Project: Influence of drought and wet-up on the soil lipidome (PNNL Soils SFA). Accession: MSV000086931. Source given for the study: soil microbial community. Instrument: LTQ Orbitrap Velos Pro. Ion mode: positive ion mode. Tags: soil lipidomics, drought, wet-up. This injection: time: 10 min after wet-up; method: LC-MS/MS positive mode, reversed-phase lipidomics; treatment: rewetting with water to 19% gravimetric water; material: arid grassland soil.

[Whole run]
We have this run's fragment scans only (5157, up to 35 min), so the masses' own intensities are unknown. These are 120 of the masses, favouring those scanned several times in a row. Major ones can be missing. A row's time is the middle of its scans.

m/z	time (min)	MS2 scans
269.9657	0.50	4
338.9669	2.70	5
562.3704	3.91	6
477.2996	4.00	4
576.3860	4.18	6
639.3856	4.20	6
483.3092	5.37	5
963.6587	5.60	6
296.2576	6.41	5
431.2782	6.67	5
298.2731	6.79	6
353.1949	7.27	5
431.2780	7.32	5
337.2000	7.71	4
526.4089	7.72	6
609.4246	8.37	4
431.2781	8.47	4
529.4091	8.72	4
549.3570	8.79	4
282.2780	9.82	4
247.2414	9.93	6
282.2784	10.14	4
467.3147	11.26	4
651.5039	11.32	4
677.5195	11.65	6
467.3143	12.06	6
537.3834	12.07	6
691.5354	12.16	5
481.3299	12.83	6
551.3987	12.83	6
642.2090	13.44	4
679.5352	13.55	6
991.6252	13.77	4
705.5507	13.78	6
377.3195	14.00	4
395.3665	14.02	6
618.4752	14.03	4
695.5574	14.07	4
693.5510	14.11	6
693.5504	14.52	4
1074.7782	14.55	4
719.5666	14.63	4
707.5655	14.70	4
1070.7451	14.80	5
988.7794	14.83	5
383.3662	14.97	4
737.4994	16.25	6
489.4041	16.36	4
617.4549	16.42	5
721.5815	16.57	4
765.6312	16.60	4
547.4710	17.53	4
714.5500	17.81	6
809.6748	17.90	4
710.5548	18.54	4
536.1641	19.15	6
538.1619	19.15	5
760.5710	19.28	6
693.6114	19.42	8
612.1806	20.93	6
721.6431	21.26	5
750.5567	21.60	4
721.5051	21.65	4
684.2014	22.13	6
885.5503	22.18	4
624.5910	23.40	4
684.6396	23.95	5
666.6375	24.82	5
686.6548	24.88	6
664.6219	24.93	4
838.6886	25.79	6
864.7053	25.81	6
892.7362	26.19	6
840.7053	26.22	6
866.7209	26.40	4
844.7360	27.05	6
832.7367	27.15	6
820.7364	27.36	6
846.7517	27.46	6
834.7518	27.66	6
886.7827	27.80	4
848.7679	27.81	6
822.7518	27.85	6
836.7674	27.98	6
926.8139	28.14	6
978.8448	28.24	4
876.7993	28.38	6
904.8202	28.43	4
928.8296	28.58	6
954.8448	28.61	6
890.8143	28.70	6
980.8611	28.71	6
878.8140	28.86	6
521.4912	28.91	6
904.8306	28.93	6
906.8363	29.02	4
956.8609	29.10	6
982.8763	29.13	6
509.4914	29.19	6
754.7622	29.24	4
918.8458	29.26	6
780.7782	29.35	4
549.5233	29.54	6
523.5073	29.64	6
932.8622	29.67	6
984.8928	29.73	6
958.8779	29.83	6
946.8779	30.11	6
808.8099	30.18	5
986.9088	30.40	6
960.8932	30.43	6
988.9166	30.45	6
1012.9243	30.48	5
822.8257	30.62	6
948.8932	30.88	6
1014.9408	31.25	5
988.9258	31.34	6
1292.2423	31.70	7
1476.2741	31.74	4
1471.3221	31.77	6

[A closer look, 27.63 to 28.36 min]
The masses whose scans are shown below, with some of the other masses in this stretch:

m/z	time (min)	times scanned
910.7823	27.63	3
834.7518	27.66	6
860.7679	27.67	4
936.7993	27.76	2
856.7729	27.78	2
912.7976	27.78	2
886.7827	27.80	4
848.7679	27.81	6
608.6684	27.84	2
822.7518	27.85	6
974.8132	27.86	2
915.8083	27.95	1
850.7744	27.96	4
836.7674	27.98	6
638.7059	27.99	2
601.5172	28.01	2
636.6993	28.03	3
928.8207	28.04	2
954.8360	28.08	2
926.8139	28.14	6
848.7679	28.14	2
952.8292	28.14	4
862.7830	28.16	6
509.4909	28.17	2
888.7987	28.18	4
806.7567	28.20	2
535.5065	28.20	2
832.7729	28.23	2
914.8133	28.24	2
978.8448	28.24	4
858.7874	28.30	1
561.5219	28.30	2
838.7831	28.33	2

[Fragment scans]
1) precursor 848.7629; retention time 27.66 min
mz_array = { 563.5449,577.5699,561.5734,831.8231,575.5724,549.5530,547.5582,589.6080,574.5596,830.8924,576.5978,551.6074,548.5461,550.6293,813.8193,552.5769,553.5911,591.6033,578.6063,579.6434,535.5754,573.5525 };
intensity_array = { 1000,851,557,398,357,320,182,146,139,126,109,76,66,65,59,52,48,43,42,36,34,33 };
The ion is C53H102NO6+. A better scan would help confirm this.

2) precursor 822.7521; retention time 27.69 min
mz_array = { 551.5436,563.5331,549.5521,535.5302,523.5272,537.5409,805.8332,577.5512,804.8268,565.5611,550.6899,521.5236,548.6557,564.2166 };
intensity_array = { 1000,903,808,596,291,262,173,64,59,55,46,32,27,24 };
Ion formula probably C51H100NO6+. A better scan would help confirm this.

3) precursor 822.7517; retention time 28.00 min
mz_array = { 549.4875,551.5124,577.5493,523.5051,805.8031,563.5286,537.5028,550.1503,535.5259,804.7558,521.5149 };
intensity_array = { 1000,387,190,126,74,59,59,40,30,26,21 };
Fragment formulas: 549.4875 C35H65O4+, 523.5051 C34H67O3+. Likely formula C51H96O6 ([M+NH4]+, ion C51H100NO6+). Estimated probability 1.00. Class: Glycerolipids.

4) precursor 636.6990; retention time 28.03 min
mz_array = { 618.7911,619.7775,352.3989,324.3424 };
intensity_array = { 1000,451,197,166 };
Likely inorganic or metal-containing ion. A better scan would help confirm this. Estimated probability 0.78.

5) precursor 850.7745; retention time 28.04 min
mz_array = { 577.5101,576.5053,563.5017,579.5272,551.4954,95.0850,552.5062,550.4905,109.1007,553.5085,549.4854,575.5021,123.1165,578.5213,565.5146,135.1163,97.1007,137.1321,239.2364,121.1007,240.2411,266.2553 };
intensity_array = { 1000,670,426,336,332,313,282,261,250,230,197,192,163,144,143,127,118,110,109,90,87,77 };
The ion is C53H102NO6+. The selected precursor is its M+2 isotope peak.

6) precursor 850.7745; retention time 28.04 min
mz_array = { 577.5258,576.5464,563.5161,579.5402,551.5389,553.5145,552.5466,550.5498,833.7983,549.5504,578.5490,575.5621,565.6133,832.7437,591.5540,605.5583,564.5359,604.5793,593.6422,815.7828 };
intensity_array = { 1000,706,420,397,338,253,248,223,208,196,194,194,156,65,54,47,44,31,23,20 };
Ion formula probably C53H102NO6+. The selected precursor is its M+2 isotope peak.

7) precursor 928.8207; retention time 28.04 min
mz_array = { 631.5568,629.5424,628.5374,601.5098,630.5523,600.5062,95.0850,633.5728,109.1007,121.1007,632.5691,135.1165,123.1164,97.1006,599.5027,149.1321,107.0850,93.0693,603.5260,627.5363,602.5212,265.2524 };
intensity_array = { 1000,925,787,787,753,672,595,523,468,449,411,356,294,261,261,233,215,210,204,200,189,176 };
The ion is C59H108NO6+. The selected precursor is its M+2 isotope peak.

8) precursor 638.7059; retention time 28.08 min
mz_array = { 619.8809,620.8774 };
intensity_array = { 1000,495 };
Likely inorganic or metal-containing ion. A better scan would help confirm this. Estimated probability 0.78.

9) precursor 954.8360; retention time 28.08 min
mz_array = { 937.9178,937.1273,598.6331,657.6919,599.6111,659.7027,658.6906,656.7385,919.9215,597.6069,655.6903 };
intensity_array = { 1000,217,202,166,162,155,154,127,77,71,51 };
Ion formula probably C61H110NO6+. The selected precursor is its M+2 isotope peak.

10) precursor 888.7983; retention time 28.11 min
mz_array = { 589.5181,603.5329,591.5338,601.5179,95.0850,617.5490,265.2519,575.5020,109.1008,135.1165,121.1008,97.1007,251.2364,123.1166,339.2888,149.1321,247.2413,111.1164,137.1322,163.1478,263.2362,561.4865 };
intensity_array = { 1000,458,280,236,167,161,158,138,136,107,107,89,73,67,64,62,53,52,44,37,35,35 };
Peaks explained: 617.5490 C40H73O4+, 603.5329 C39H71O4+, 601.5179 C39H69O4+, 591.5338 C38H71O4+, 589.5181 C38H69O4+, 95.0850 C7H11+. Level 3: TG 53:3 | C56H102O6 | [M+NH4]+.

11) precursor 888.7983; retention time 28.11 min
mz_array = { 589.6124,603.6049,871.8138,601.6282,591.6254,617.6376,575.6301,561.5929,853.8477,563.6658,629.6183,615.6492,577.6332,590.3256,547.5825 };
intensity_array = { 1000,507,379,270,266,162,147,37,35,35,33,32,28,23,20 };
Assigned ions: 603.6049 C41H79O2+, 601.6282 C42H81O+. Ion formula probably C56H106NO6+. Estimated probability 0.83.

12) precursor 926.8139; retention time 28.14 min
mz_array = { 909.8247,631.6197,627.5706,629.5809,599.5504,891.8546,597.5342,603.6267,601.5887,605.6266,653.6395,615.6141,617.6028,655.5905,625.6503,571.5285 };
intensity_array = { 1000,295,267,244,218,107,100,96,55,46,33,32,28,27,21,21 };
Assigned ions: 627.5706 C42H75O3+, 601.5887 C41H77O2+. Ion formula probably C59H108NO6+.

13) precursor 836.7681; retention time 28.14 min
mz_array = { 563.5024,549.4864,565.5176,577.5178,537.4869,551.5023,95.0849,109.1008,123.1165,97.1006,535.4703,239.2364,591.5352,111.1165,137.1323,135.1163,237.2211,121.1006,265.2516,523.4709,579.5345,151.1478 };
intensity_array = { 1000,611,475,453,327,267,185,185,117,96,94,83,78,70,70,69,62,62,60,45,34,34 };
Fragment formulas: 565.5176 C36H69O4+, 563.5024 C36H67O4+, 549.4864 C35H65O4+. Lipid: TG 49:1 (C52H98O6, [M+NH4]+).

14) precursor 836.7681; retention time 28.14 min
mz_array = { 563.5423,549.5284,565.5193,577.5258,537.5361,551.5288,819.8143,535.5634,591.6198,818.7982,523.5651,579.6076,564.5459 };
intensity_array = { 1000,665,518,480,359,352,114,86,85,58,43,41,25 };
Fragments: 579.6076 C39H79O2+, 565.5193 C36H69O4+. The ion is C52H102NO6+.

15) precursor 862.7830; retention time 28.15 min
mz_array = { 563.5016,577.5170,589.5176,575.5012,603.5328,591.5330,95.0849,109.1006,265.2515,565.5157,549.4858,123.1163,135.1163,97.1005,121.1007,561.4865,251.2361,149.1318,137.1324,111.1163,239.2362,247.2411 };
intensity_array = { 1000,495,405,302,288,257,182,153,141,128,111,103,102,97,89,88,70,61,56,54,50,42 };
Fragments: 589.5176 C38H69O4+, 577.5170 C37H69O4+, 575.5012 C37H67O4+, 563.5016 C36H67O4+. Level 3: TG 51:2 | C54H100O6 | [M+NH4]+.

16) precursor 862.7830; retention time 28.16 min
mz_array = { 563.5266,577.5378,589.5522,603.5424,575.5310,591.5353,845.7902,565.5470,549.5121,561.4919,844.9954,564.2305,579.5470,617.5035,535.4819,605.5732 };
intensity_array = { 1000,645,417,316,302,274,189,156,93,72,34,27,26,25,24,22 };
Assigned ions: 591.5353 C38H71O4+, 589.5522 C39H73O3+. Ion formula probably C54H104NO6+. Estimated probability 0.79.

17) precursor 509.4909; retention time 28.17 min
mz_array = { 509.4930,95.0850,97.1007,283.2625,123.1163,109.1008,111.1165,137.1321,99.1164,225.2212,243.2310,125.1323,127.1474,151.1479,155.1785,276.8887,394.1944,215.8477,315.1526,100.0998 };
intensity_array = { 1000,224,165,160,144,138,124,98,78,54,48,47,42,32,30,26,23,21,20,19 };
Peaks explained: 283.2625 C18H35O2+, 123.1163 C9H15+, 111.1165 C8H15+, 109.1008 C8H13+, 97.1007 C7H13+, 95.0850 C7H11+. Ion formula probably C33H65O3+. Estimated probability 0.66.

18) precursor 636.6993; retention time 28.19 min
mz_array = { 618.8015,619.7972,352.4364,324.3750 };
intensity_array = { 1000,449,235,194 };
Likely inorganic or metal-containing ion. Estimated probability 0.80.

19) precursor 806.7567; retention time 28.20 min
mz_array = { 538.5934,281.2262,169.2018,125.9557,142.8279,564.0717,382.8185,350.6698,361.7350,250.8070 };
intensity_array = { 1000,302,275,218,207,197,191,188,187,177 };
Fragments: 538.5934 C36H76NO+, 281.2262 C21H29+. Ion formula probably C51H100NO5+.

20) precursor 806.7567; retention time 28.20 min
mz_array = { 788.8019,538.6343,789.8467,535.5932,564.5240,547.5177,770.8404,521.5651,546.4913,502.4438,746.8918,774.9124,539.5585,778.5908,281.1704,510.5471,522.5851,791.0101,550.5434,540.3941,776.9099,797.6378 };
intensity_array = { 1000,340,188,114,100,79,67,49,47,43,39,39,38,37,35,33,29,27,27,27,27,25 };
Fragments: 521.5651 C36H73O+, 502.4438 C29H60NO5+. Ion formula probably C51H100NO5+.

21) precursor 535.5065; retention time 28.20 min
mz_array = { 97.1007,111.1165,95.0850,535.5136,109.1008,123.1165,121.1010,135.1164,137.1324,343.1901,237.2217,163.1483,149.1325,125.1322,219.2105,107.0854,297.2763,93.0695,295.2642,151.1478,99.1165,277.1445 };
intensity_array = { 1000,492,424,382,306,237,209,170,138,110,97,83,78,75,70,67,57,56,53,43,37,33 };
Peaks explained: 111.1165 C8H15+, 109.1008 C8H13+, 97.1007 C7H13+, 95.0850 C7H11+. Ion formula probably C35H67O3+. Estimated probability 0.58.

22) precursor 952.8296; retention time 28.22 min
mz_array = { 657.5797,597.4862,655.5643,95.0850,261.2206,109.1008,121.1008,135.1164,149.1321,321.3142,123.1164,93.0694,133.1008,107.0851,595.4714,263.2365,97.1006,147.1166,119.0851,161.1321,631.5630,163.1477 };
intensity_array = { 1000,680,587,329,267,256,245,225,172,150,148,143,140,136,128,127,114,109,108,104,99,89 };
Peaks explained: 657.5797 C43H77O4+, 655.5643 C43H75O4+, 597.4862 C39H65O4+, 261.2206 C18H29O+, 109.1008 C8H13+, 95.0850 C7H11+. Lipid: TG 58:6 (C61H106O6, [M+NH4]+). Only the total of carbons and double bonds is known.

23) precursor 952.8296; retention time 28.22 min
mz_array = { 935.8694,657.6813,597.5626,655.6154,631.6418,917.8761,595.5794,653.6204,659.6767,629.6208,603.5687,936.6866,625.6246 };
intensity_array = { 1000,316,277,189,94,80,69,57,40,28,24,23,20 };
Assigned ions: 653.6204 C45H81O2+, 595.5794 C42H75O+. Ion formula probably C61H110NO6+. Much of the strong signal is not assigned to this ion.

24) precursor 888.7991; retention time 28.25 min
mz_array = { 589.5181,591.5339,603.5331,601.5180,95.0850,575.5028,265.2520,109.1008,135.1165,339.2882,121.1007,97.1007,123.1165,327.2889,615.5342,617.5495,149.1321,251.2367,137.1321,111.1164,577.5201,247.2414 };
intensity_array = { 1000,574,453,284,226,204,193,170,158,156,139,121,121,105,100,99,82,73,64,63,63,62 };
Assigned product ions: 603.5331 C39H71O4+, 601.5180 C39H69O4+, 591.5339 C38H71O4+, 589.5181 C38H69O4+, 575.5028 C37H67O4+, 95.0850 C7H11+. [M+NH4]+ of TG 53:3, C56H102O6 (rule-based lipid annotation). Only the total of carbons and double bonds is known.

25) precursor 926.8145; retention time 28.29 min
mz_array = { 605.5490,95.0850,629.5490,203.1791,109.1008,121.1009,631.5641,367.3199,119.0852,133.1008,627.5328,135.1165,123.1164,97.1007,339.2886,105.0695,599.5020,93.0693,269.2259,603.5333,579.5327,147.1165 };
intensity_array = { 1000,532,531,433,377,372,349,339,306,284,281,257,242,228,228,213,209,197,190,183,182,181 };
Fragments: 629.5490 C41H73O4+, 605.5490 C39H73O4+, 203.1791 C15H23+, 121.1009 C9H13+, 109.1008 C8H13+, 95.0850 C7H11+. triacylglycerol; TG 56:5; C59H104O6; [M+NH4]+.

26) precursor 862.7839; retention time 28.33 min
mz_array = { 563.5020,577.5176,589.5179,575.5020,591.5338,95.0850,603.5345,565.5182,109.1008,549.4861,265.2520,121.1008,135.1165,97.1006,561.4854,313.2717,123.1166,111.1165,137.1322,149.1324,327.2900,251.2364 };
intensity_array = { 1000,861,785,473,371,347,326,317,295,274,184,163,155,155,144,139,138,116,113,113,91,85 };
Assigned product ions: 589.5179 C38H69O4+, 577.5176 C37H69O4+, 575.5020 C37H67O4+, 563.5020 C36H67O4+. triacylglycerol; TG 51:2; C54H100O6; [M+NH4]+.

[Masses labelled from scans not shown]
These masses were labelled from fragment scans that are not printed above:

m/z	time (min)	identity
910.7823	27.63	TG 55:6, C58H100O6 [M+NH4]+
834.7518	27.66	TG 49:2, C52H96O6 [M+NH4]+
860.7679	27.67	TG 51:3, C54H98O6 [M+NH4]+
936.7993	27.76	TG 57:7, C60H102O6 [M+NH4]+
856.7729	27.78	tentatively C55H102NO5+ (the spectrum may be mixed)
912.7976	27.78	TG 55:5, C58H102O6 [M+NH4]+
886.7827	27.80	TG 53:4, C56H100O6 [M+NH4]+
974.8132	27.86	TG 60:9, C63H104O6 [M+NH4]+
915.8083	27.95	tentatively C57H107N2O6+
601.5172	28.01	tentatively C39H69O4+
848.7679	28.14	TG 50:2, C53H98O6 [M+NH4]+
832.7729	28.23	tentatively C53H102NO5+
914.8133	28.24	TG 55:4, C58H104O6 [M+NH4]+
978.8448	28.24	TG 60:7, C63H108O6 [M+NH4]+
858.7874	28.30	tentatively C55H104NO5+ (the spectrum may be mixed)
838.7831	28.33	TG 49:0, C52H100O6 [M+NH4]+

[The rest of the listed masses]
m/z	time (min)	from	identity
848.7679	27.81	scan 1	probably C53H102NO6+
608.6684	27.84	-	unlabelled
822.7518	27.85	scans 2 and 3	probably C51H96O6 [M+NH4]+
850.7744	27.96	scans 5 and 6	perhaps an isotope peak of C53H102NO6+
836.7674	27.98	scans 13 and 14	TG 49:1, C52H98O6 [M+NH4]+
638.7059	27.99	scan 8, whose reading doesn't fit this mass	unlabelled
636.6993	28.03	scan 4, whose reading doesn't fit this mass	unlabelled
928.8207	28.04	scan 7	perhaps an isotope peak of C59H108NO6+
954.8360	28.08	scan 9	perhaps an isotope peak of C61H110NO6+
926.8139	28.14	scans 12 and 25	TG 56:5, C59H104O6 [M+NH4]+
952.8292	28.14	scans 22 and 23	TG 58:6, C61H106O6 [M+NH4]+
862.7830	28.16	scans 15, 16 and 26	TG 51:2, C54H100O6 [M+NH4]+
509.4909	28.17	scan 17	tentatively C33H65O3+
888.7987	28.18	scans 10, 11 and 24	TG 53:3, C56H102O6 [M+NH4]+
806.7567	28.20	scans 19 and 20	tentatively C51H100NO5+
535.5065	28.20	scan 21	tentatively C35H67O3+
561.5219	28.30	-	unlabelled